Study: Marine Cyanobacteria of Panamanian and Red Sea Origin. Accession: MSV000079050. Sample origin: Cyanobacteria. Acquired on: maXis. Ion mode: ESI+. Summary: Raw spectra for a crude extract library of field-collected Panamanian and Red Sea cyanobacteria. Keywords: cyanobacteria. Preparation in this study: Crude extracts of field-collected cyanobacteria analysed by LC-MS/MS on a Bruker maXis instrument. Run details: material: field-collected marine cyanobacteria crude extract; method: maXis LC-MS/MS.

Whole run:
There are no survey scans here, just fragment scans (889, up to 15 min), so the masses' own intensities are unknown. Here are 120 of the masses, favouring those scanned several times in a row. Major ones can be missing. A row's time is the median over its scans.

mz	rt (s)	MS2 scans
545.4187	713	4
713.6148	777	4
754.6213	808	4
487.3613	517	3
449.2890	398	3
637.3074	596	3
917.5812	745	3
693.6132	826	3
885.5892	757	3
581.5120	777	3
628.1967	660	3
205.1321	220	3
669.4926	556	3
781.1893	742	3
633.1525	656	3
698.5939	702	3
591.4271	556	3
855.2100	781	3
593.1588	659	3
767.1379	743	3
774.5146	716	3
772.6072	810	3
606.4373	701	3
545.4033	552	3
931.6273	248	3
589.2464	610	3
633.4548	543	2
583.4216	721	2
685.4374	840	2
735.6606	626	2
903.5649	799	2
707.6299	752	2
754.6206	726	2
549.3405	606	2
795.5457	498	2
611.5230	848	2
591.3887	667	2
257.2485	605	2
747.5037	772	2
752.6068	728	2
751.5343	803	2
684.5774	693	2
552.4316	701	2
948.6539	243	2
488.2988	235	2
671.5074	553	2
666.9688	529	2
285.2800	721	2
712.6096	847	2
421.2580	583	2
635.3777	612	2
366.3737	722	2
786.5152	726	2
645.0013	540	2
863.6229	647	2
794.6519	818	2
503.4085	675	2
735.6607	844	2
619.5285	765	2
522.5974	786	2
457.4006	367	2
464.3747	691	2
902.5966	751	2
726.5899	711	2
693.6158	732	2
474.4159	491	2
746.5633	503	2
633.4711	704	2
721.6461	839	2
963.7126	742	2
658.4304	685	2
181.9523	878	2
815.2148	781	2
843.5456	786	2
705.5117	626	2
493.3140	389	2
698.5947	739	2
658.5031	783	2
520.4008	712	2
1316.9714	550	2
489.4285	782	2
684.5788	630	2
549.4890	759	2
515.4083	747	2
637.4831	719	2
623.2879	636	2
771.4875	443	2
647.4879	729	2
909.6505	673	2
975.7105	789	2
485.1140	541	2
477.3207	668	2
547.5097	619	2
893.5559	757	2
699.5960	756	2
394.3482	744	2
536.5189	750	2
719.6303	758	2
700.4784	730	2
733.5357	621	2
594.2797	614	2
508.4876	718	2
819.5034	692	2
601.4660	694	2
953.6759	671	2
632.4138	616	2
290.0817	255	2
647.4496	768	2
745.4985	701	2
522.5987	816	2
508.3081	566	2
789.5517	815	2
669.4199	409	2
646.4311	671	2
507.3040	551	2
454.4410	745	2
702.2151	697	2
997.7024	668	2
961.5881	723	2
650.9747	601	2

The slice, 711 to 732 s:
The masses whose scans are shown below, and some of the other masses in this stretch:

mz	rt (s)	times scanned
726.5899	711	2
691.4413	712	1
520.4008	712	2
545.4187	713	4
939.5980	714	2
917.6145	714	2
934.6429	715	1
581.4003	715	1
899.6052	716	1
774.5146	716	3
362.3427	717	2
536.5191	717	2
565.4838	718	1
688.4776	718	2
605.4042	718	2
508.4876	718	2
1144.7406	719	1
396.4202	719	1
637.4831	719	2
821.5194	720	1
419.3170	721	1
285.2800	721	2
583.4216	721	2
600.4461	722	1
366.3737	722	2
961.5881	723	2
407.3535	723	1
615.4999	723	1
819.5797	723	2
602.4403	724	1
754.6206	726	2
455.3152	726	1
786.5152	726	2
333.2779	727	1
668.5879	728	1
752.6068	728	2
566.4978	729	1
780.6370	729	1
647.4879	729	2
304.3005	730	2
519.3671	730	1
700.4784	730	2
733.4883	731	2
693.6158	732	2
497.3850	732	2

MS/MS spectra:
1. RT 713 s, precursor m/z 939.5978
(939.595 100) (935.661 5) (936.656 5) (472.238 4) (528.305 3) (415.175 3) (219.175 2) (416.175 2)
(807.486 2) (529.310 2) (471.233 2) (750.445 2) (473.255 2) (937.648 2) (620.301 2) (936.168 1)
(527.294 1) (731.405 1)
Ion formula probably C56H84NaO10+. This scan alone may not settle the call. (p = 0.81).
Peak formulas, by exact mass: m/z 939.595 precursor | m/z 807.486 C49H68NaO8+ | m/z 731.405 C42H60NaO9+

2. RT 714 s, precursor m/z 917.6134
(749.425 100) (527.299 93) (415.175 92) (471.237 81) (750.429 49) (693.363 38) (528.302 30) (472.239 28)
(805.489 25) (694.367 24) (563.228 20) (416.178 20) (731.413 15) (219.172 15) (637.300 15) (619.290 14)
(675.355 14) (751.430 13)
Tentatively CC(C)(C)c1cc(CCC(=O)OCC(CO)(COC(=O)CCc2cc(C(C)(C)C)c(O)c(C(C)(C)C)c2)COC(=O)CCc2cc(C(C)(C)C)c(O)c(C(C)(C)C)c2)cc(C(C)(C)C)c1O (C56H84O10, [M+H]+). (p = 0.57).
Chance of each structure for C56H84O10 [M+H]+: CC(C)(C)c1cc(CCC(=O)OCC(CO)(COC(=O)CCc2cc(C(C)(C)C)c(O)c(C(C)(C)C)c2)COC(=O)CCc2cc(C(C)(C)C)c(O)c(C(C)(C)C)c2)cc(C(C)(C)C)c1O, p=57% | not listed, p=43%
Peak formulas, by exact mass: m/z 805.489 C48H69O10+ | m/z 749.425 C44H61O10+ | m/z 731.413 C44H59O9+ | m/z 693.363 C40H53O10+ | m/z 675.355 C40H51O9+ | m/z 637.300 C36H45O10+ | m/z 619.290 C36H43O9+ | m/z 563.228 C32H35O9+ | m/z 527.299 C31H43O7+ | m/z 415.175 C23H27O7+ | m/z 219.172 C15H23O+

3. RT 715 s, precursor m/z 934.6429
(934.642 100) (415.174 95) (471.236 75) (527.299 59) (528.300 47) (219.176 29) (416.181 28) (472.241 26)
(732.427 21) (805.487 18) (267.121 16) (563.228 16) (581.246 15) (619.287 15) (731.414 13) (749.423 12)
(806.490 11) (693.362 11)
Appears at about the same time as scan 2, and together they fit one molecule, C56H84O10, as [M+H]+ there and [M+NH4]+ here. That would make the ion C56H88NO10+.
Peak formulas, by exact mass: m/z 934.642 precursor | m/z 806.490 C47H68NO10+ | m/z 805.487 C48H69O10+ | m/z 749.423 C44H61O10+ | m/z 693.362 C40H53O10+ | m/z 528.300 C30H42NO7+ | m/z 527.299 C31H43O7+ | m/z 267.121 C14H19O5+ | m/z 219.176 C15H23O+

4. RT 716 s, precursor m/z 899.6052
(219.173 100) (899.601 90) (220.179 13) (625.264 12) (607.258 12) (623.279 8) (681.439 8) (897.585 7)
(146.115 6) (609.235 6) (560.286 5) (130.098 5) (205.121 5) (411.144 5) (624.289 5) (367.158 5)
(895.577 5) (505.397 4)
Appears at about the same time as scan 2, and the two masses fit one molecule, C56H84O10, as [M+H]+ there and [M+H-H2O]+ here. That would make the ion C56H83O9+.
Peak formulas, by exact mass: m/z 899.601 precursor | m/z 681.439 C41H61O8+ | m/z 411.144 C23H23O7+ | m/z 367.158 C22H23O5+ | m/z 219.173 C15H23O+ | m/z 205.121 C13H17O2+

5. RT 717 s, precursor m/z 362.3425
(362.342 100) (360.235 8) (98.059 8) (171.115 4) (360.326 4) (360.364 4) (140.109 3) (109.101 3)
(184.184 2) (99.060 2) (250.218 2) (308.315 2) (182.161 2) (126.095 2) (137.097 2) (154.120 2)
Ion formula probably C22H45NNaO+. This ion alone may not settle the call.

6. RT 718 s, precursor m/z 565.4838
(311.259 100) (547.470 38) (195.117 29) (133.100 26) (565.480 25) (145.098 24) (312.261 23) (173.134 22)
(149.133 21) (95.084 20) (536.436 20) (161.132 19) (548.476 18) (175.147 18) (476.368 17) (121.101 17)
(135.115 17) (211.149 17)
Ion formula probably C35H65O5+.
Peak formulas, by exact mass: m/z 565.480 precursor | m/z 547.470 C35H63O4+ | m/z 311.259 C19H35O3+ | m/z 211.149 C16H19+ | m/z 195.117 C15H15+ | m/z 175.147 C13H19+ | m/z 173.134 C13H17+ | m/z 161.132 C12H17+ | m/z 149.133 C11H17+ | m/z 135.115 C10H15+ | m/z 133.100 C10H13+ | m/z 121.101 C9H13+ | m/z 95.084 C7H11+

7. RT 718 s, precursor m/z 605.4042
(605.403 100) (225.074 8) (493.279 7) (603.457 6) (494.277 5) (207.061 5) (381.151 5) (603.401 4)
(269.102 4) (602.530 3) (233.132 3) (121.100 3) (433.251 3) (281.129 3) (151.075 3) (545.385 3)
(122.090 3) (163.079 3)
Ion C33H58NaO8+, likely [M+Na]+ of C33H58O8; structure open. This scan alone may not settle the call. (p = 0.73).
Peak formulas, by exact mass: m/z 605.403 precursor | m/z 493.279 C25H42NaO8+ | m/z 381.151 C17H26NaO8+ | m/z 207.061 C9H12NaO4+ | m/z 151.075 C9H11O2+

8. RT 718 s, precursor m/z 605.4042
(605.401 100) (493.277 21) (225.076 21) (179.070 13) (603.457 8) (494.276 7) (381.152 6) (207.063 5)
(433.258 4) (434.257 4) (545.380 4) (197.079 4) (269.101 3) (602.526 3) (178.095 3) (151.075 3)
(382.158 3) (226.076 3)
Ion C33H58NaO8+, likely [M+Na]+ of C33H58O8; structure open. (p = 0.74).
Peak formulas, by exact mass: m/z 605.401 precursor | m/z 545.380 C31H54NaO6+ | m/z 493.277 C25H42NaO8+ | m/z 433.258 C23H38NaO6+ | m/z 381.152 C17H26NaO8+

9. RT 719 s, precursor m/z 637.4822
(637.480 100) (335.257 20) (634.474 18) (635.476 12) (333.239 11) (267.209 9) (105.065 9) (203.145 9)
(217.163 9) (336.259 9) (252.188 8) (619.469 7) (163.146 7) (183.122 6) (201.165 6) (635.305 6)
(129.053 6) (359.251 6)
Ion formula probably C39H66NaO5+. This ion alone may not settle the call. (p = 0.74).
Peak formulas, by exact mass: m/z 637.480 precursor | m/z 619.469 C39H64NaO4+ | m/z 203.145 C14H19O+ | m/z 201.165 C15H21+

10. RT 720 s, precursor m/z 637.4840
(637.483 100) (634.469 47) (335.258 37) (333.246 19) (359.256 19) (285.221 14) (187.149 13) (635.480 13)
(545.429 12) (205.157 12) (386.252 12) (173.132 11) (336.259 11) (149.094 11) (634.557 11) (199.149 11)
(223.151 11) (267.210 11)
Ion formula probably C39H66NaO5+. This ion alone may not settle the call. (p = 0.73).
Peak formulas, by exact mass: m/z 637.483 precursor | m/z 545.429 C36H58NaO2+ | m/z 333.246 C21H33O3+ | m/z 199.149 C15H19+ | m/z 187.149 C14H19+ | m/z 173.132 C13H17+ | m/z 149.094 C8H14NaO+

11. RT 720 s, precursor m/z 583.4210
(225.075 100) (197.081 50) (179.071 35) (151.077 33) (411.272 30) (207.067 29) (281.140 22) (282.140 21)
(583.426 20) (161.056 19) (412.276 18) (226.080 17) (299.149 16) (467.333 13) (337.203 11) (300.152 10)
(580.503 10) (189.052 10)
Comes out with scan 7, and the two masses fit one molecule, C33H58O8, as [M+Na]+ there and [M+H]+ here. The ion is then C33H59O8+.
Peak formulas, by exact mass: m/z 583.426 precursor | m/z 467.333 C27H47O6+ | m/z 411.272 C23H39O6+ | m/z 337.203 C19H29O5+ | m/z 299.149 C15H23O6+ | m/z 281.140 C15H21O5+ | m/z 225.075 C11H13O5+ | m/z 207.067 C11H11O4+ | m/z 197.081 C10H13O4+ | m/z 179.071 C10H11O3+ | m/z 151.077 C9H11O2+

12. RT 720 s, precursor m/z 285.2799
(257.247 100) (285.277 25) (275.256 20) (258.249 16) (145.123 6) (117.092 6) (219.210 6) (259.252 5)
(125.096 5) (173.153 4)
Likely ethyl hexadecanoate, CCCCCCCCCCCCCCCC(=O)OCC or a close isomer (C18H36O2, [M+H]+). (p = 0.71).
Peak formulas, by exact mass: m/z 285.277 precursor | m/z 257.247 C16H33O2+ | m/z 219.210 C16H27+ | m/z 173.153 C10H21O2+ | m/z 145.123 C8H17O2+ | m/z 125.096 C8H13O+ | m/z 117.092 C6H13O2+

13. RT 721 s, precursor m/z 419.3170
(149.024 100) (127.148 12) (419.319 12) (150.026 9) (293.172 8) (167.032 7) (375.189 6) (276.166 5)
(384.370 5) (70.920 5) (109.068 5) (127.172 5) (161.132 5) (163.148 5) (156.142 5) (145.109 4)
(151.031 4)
Ion C26H43O4+, likely [M+H]+ of C26H42O4; structure open. (p = 0.95). Class: Benzene and substituted derivatives.
Chance of each structure for C26H42O4 [M+H]+: Diisononyl phthalate, CC(C)CCCCCCOC(=O)c1ccccc1C(=O)OCCCCCCC(C)C, p=26% | Bis(3,5,5-trimethylhexyl) phthalate, CC(CCOC(=O)c1ccccc1C(=O)OCCC(C)CC(C)(C)C)CC(C)(C)C, p=11% | Di(2,6-dimethyl-4-heptyl) phthalate, CC(C)CC(CC(C)C)OC(=O)c1ccccc1C(=O)OC(CC(C)C)CC(C)C, p=9% | bis(2,6-dimethylheptan-2-yl) benzene-1,2-dicarboxylate, CC(C)CCCC(C)(C)OC(=O)c1ccccc1C(=O)OC(C)(C)CCCC(C)C, p=4% | bis(7-methyloctan-2-yl) benzene-1,2-dicarboxylate, CC(C)CCCCC(C)OC(=O)c1ccccc1C(=O)OC(C)CCCCC(C)C, p=3% | not listed, p=47%
Peak formulas, by exact mass: m/z 293.172 C17H25O4+ | m/z 167.032 C8H7O4+ | m/z 163.148 C12H19+ | m/z 161.132 C12H17+ | m/z 149.024 C8H5O3+ | m/z 127.148 C9H19+

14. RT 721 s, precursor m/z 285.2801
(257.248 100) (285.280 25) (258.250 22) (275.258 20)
Likely ethyl hexadecanoate, CCCCCCCCCCCCCCCC(=O)OCC or a close isomer (C18H36O2, [M+H]+). (p = 0.72). Class: Fatty Acyls.
Peak formulas, by exact mass: m/z 285.280 precursor | m/z 257.248 C16H33O2+

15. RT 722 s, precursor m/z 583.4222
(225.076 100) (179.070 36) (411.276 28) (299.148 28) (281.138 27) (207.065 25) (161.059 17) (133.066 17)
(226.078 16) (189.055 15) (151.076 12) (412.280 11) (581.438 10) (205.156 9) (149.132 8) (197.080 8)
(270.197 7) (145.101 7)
Comes out with scan 7, and together they fit one molecule, C33H58O8, as [M+Na]+ there and [M+H]+ here. So this ion is probably C33H59O8+.
Peak formulas, by exact mass: m/z 411.276 C23H39O6+ | m/z 299.148 C15H23O6+ | m/z 281.138 C15H21O5+ | m/z 225.076 C11H13O5+ | m/z 207.065 C11H11O4+ | m/z 197.080 C10H13O4+ | m/z 189.055 C11H9O3+ | m/z 179.070 C10H11O3+ | m/z 161.059 C10H9O2+ | m/z 151.076 C9H11O2+ | m/z 149.132 C11H17+ | m/z 145.101 C11H13+ | m/z 133.066 C9H9O+

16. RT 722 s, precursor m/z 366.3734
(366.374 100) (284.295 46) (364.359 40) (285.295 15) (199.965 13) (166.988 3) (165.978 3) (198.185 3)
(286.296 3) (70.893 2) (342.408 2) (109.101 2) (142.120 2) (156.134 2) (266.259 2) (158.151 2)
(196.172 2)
Ion C24H48NO+, likely [M+H]+ of C24H47NO; structure open.

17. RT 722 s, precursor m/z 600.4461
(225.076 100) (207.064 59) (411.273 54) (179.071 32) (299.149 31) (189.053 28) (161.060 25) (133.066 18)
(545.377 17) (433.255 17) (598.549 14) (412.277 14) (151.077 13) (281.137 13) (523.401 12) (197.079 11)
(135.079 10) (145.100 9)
Appears at about the same time as scan 7, and together they fit one molecule, C33H58O8, as [M+Na]+ there and [M+NH4]+ here. That would make the ion C33H62NO8+.
Peak formulas, by exact mass: m/z 523.401 C31H55O6+ | m/z 411.273 C23H39O6+ | m/z 299.149 C15H23O6+ | m/z 281.137 C15H21O5+ | m/z 225.076 C11H13O5+ | m/z 207.064 C11H11O4+ | m/z 197.079 C10H13O4+ | m/z 189.053 C11H9O3+ | m/z 179.071 C10H11O3+ | m/z 161.060 C10H9O2+ | m/z 151.077 C9H11O2+ | m/z 145.100 C11H13+ | m/z 135.079 C9H11O+ | m/z 133.066 C9H9O+

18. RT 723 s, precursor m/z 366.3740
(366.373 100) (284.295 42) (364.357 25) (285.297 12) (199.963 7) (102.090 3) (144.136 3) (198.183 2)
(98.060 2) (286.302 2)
Ion C24H48NO+, likely [M+H]+ of C24H47NO; structure open.

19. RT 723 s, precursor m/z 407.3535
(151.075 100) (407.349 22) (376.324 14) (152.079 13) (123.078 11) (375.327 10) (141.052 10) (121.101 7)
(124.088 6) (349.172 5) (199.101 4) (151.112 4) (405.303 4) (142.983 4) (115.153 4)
Ion formula probably C26H47O3+. (p = 0.51).
Chance of each structure for C26H46O3 [M+H]+: 18-(2,5-dimethoxyphenyl)octadecan-1-ol, COc1ccc(OC)c(CCCCCCCCCCCCCCCCCCO)c1, p=34% | not listed, p=66%
Peak formulas, by exact mass: m/z 407.349 precursor | m/z 375.327 C25H43O2+ | m/z 151.112 C10H15O+ | m/z 151.075 C9H11O2+ | m/z 121.101 C9H13+

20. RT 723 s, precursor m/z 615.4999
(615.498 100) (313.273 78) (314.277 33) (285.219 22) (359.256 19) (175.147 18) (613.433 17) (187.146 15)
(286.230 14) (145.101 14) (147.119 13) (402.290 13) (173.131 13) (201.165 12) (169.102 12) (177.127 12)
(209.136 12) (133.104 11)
Ion formula probably C39H67O5+. (p = 0.82).
Peak formulas, by exact mass: m/z 615.498 precursor | m/z 359.256 C23H35O3+ | m/z 313.273 C19H37O3+ | m/z 285.219 C20H29O+ | m/z 209.136 C9H21O5+ | m/z 201.165 C15H21+ | m/z 177.127 C12H17O+ | m/z 175.147 C13H19+ | m/z 173.131 C13H17+ | m/z 169.102 C13H13+ | m/z 145.101 C11H13+

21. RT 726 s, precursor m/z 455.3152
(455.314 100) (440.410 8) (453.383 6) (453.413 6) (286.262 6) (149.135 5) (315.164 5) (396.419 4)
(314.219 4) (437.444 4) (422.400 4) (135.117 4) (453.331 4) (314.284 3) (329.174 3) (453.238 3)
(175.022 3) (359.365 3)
Ion formula probably C27H44NaO4+. This ion alone may not settle the call.

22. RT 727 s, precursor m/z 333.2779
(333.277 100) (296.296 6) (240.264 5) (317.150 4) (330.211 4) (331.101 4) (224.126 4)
Composition C20H38NaO2+; not identified further. This ion alone may not settle the call.

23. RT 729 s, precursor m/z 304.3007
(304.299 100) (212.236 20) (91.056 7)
[M]+ of C21H38N: Benzododecinium, CCCCCCCCCCCC[N+](C)(C)Cc1ccccc1, or an isomer much like it. (p = 0.95). Class: Benzene and substituted derivatives.
Chance of each structure for C21H38N [M]+: Benzododecinium, CCCCCCCCCCCC[N+](C)(C)Cc1ccccc1, p=48% | not listed, p=52%
Peak formulas, by exact mass: m/z 304.299 precursor | m/z 212.236 C14H30N+ | m/z 91.056 C7H7+

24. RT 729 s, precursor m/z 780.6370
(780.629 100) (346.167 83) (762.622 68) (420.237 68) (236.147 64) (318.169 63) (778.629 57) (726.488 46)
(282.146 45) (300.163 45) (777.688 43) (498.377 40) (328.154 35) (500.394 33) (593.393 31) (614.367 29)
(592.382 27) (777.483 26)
Tentatively the lipid HexCer 40:2;O3 (C46H87NO9, [M+H-H2O]+). (p = 0.56).
Peak formulas, by exact mass: m/z 780.629 precursor | m/z 762.622 C46H84NO7+ | m/z 500.394 C28H54NO6+ | m/z 498.377 C28H52NO6+ | m/z 346.167 C19H24NO5+ | m/z 328.154 C19H22NO4+ | m/z 318.169 C18H24NO4+ | m/z 236.147 C10H22NO5+

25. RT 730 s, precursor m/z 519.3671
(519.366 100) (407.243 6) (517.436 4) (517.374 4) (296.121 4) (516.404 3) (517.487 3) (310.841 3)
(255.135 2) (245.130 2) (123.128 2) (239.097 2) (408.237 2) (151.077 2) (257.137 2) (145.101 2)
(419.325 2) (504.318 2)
Ion formula probably C29H52NaO6+. This scan alone may not settle the call.

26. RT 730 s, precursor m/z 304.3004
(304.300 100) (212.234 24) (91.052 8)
Ion formula probably C21H38N+. This scan alone may not settle the call.

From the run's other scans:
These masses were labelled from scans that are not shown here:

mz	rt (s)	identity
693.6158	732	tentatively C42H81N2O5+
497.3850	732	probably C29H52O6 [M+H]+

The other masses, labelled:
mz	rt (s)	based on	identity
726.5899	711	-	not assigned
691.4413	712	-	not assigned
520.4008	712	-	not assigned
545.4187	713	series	likely an ethoxylated polymer, in a series 44.026 Da apart in neutral mass
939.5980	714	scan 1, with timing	probably [M+Na]+ of the molecule that gives 917.6145 (C56H84O10), usually a lab contaminant
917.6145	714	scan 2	tentatively CC(C)(C)c1cc(CCC(=O)OCC(CO)(COC(=O)CCc2cc(C(C)(C)C)c(O)c(C(C)(C)C)c2)COC(=O)CCc2cc(C(C)(C)C)c(O)c(C(C)(C)C)c2)cc(C(C)(C)C)c1O, C56H84O10 [M+H]+, usually a lab contaminant
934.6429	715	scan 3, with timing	probably [M+NH4]+ of the molecule that gives 917.6145 (C56H84O10), usually a lab contaminant
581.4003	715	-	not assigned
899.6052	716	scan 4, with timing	probably [M+H-H2O]+ of the molecule that gives 917.6145 (C56H84O10), usually a lab contaminant
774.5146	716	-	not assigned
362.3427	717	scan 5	tentatively C22H45NNaO+
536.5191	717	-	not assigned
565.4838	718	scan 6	tentatively C35H65O5+
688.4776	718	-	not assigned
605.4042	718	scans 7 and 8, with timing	probably [M+Na]+ of the molecule that gives 583.4216 (C33H58O8)
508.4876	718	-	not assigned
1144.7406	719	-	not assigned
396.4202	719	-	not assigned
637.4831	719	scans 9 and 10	tentatively C39H66NaO5+
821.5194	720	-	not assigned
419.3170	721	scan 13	probably C26H42O4 [M+H]+
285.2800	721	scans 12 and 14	likely ethyl hexadecanoate or an isomer, C18H36O2 [M+H]+
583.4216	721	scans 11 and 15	probably C33H58O8 [M+H]+
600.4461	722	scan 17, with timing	probably [M+NH4]+ of the molecule that gives 583.4216 (C33H58O8)
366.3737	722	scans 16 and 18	probably C24H47NO [M+H]+
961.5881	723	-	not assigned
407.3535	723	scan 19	tentatively C26H47O3+
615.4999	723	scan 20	tentatively C39H67O5+
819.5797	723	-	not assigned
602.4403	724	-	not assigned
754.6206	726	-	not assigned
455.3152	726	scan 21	tentatively C27H44NaO4+
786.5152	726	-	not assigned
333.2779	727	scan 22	probably C20H38NaO2+
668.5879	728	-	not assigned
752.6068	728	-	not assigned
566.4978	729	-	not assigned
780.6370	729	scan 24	tentatively HexCer 40:2;O3, C46H87NO9 [M+H-H2O]+
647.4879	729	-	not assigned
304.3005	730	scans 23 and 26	Benzododecinium or an isomer, C21H38N [M]+, usually a lab contaminant
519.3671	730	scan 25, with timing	probably [M+Na]+ of the molecule that gives 497.3850 (C29H52O6)
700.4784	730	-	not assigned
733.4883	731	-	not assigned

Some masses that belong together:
- At 714 s, 4 masses probably come from one molecule, tentatively CC(C)(C)c1cc(CCC(=O)OCC(CO)(COC(=O)CCc2cc(C(C)(C)C)c(O)c(C(C)(C)C)c2)COC(=O)CCc2cc(C(C)(C)C)c(O)c(C(C)(C)C)c2)cc(C(C)(C)C)c1O (C56H84O10), usually a lab contaminant: 917.6145 [M+H]+, 939.5980 [M+Na]+, 934.6429 [M+NH4]+ and 899.6052 [M+H-H2O]+.
- At 721 s, 3 masses probably come from one molecule, C33H58O8: 583.4216 [M+H]+, 605.4042 [M+Na]+ and 600.4461 [M+NH4]+.
- At 732 s, 2 masses probably come from one molecule, C29H52O6: 497.3850 [M+H]+ and 519.3671 [M+Na]+.